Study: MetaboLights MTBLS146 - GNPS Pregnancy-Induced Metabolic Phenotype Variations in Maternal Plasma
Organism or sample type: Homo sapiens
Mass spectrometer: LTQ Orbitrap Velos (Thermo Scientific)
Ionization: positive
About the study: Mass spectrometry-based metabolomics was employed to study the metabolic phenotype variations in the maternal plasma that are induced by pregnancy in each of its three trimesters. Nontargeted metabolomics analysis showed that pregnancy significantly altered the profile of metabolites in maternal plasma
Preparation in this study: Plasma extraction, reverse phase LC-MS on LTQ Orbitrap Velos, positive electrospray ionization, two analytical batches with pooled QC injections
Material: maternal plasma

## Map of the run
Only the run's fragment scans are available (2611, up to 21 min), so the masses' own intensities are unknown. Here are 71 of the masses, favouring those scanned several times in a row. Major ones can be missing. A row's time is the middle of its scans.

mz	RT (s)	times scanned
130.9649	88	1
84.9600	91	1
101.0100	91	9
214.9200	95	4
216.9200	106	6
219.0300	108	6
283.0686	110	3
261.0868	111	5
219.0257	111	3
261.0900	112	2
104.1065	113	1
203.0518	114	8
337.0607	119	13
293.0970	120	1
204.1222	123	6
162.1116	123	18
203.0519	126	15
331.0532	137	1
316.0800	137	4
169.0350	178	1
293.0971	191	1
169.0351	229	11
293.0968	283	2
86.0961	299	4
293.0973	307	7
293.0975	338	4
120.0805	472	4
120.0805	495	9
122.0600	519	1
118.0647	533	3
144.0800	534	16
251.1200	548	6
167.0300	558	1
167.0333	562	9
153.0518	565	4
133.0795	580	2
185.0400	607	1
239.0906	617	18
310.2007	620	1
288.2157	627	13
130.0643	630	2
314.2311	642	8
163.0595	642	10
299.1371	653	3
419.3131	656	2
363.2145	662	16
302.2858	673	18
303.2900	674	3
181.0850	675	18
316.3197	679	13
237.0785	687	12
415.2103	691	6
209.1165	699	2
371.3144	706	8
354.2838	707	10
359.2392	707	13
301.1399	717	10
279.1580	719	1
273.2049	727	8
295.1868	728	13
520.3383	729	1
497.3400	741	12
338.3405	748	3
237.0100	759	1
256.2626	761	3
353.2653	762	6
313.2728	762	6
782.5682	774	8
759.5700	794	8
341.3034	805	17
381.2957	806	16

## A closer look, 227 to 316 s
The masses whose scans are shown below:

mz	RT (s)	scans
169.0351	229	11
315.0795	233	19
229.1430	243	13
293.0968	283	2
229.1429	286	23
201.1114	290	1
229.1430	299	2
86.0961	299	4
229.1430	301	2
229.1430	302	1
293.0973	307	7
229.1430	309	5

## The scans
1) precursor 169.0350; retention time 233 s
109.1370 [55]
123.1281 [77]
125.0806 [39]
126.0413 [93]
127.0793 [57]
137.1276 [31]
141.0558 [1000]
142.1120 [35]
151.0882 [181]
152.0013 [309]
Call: Tentative composition C5H5N4O3+. This scan alone may not settle the call. Some main peaks are unassigned, so the spectrum may be mixed.

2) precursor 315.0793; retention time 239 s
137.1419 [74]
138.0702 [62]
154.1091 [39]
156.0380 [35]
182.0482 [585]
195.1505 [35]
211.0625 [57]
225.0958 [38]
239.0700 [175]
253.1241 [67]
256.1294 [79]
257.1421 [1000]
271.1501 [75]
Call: The ion is C10H16N2NaO8+. This scan alone may not settle the call. Some main peaks are unassigned, so the spectrum may be mixed.

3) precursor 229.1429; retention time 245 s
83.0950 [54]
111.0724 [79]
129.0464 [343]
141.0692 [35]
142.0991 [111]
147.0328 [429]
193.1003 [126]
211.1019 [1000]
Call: Tentative composition C12H21O4+. This scan alone may not settle the call. Some main peaks are unassigned, so the spectrum may be mixed.

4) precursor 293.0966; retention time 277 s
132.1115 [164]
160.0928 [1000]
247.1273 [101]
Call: Tentative composition C10H17N2O8+. This ion alone may not settle the call. Some main peaks are unassigned, so the spectrum may be mixed.

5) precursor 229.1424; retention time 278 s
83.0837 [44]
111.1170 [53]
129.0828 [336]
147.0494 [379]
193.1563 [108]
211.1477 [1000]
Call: Tentative composition C12H21O4+. This scan alone may not settle the call. Some main peaks are unassigned, so the spectrum may be mixed.

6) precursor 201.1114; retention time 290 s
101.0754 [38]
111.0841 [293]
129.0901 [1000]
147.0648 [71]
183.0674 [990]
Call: Tentative composition C10H17O4+. This scan alone may not settle the call. Some main peaks are unassigned, so the spectrum may be mixed.

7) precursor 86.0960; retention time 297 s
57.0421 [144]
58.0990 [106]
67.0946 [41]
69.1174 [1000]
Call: Tentative composition C5H12N+. This scan alone may not settle the call. Some main peaks are unassigned, so the spectrum may be mixed.

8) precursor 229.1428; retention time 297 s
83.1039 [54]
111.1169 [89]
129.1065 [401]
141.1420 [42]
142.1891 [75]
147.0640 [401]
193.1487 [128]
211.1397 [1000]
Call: The ion is C12H21O4+. This scan alone may not settle the call. Some main peaks are unassigned, so the spectrum may be mixed.

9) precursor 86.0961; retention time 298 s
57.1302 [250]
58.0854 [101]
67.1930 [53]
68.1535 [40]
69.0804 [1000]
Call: Tentative composition C5H12N+. This scan alone may not settle the call. Some main peaks are unassigned, so the spectrum may be mixed.

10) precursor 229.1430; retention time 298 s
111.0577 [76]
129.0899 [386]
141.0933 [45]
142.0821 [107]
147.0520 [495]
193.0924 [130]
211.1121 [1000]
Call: Tentative composition C12H21O4+. This scan alone may not settle the call. Some main peaks are unassigned, so the spectrum may be mixed.

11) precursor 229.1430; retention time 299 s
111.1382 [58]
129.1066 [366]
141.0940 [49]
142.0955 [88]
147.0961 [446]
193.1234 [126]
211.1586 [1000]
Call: Tentative composition C12H21O4+. This scan alone may not settle the call. Some main peaks are unassigned, so the spectrum may be mixed.

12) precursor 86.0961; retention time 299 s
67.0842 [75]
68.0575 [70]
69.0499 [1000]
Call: Tentative composition C5H12N+. This scan alone may not settle the call. Some main peaks are unassigned, so the spectrum may be mixed.

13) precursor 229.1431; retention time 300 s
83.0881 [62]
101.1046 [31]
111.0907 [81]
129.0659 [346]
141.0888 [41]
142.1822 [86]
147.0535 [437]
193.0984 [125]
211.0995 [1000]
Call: The ion is C12H21O4+. This scan alone may not settle the call. Some main peaks are unassigned, so the spectrum may be mixed.

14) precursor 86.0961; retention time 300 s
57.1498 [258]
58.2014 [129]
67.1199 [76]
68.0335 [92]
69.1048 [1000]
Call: The ion is C5H12N+. This scan alone may not settle the call. Some main peaks are unassigned, so the spectrum may be mixed.

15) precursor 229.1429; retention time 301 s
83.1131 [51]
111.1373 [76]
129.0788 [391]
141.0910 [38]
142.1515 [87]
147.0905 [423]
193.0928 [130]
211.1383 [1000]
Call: Tentative composition C12H21O4+. This scan alone may not settle the call. Some main peaks are unassigned, so the spectrum may be mixed.

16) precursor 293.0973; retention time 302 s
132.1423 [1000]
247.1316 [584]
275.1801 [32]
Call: Tentative composition C10H17N2O8+. This ion alone may not settle the call. Some main peaks are unassigned, so the spectrum may be mixed.

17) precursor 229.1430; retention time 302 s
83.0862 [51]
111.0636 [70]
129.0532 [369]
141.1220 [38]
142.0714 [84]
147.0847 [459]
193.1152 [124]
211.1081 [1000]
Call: Tentative composition C12H21O4+. This scan alone may not settle the call. Some main peaks are unassigned, so the spectrum may be mixed.

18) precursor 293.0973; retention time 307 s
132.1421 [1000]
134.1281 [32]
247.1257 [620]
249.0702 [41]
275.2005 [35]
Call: Tentative composition C10H17N2O8+. This ion alone may not settle the call. Some main peaks are unassigned, so the spectrum may be mixed.

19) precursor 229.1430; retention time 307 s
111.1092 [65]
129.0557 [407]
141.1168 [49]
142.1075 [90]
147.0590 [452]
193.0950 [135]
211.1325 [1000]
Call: Ion C12H21O4+, likely [M+H]+ of C12H20O4; structure open. Confidence 0.74.
Assigned peaks:
  211.1325: C12H19O3+ (H2O lost)
  129.0557: C6H9O3+ (C6H12O lost)

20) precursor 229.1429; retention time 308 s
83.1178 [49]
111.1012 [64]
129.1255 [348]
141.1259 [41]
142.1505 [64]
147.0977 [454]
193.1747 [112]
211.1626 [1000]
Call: The ion is C12H21O4+. This scan alone may not settle the call. Some main peaks are unassigned, so the spectrum may be mixed.

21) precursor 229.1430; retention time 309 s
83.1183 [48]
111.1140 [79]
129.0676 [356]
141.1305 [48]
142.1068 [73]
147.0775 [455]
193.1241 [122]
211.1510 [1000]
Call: Tentative composition C12H21O4+. This scan alone may not settle the call. Some main peaks are unassigned, so the spectrum may be mixed.

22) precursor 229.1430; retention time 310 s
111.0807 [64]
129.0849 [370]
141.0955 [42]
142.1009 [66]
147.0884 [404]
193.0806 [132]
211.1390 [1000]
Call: Tentative composition C12H21O4+. This scan alone may not settle the call. Some main peaks are unassigned, so the spectrum may be mixed.

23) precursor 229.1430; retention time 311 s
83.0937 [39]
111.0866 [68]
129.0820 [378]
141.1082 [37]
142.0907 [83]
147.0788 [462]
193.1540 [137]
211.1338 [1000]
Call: Ion C12H21O4+, likely [M+H]+ of C12H20O4; structure open. Confidence 0.71.
Assigned peaks:
  211.1338: C12H19O3+ (H2O lost)
  147.0788: C10H11O+

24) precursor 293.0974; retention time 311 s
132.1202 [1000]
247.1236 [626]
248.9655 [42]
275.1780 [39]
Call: Tentative composition C10H17N2O8+. This ion alone may not settle the call. Some main peaks are unassigned, so the spectrum may be mixed.

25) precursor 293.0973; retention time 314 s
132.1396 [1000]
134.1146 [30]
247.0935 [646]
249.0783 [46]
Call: Tentative composition C10H17N2O8+. This ion alone may not settle the call. Some main peaks are unassigned, so the spectrum may be mixed.

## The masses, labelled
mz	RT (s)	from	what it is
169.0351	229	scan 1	tentatively C5H5N4O3+ (the spectrum may be mixed)
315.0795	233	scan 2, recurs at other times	probably C10H16N2NaO8+ (the spectrum may be mixed) (perhaps background, or a peak's tail)
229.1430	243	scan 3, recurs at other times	tentatively C12H21O4+ (the spectrum may be mixed) (perhaps background, or a peak's tail)
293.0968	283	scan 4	tentatively C10H17N2O8+ (the spectrum may be mixed)
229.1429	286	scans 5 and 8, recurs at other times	tentatively C12H21O4+ (the spectrum may be mixed) (perhaps background, or a peak's tail)
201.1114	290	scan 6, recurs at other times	tentatively C10H17O4+ (the spectrum may be mixed) (perhaps background, or a peak's tail)
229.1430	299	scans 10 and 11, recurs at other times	tentatively C12H21O4+ (the spectrum may be mixed) (perhaps background, or a peak's tail)
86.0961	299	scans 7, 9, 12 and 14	tentatively C5H12N+ (the spectrum may be mixed)
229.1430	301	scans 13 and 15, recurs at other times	probably C12H21O4+ (the spectrum may be mixed) (perhaps background, or a peak's tail)
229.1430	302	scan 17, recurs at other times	tentatively C12H21O4+ (the spectrum may be mixed) (perhaps background, or a peak's tail)
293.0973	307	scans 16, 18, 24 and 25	tentatively C10H17N2O8+ (the spectrum may be mixed)
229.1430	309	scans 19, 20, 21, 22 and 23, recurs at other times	probably C12H20O4 [M+H]+ (perhaps background, or a peak's tail)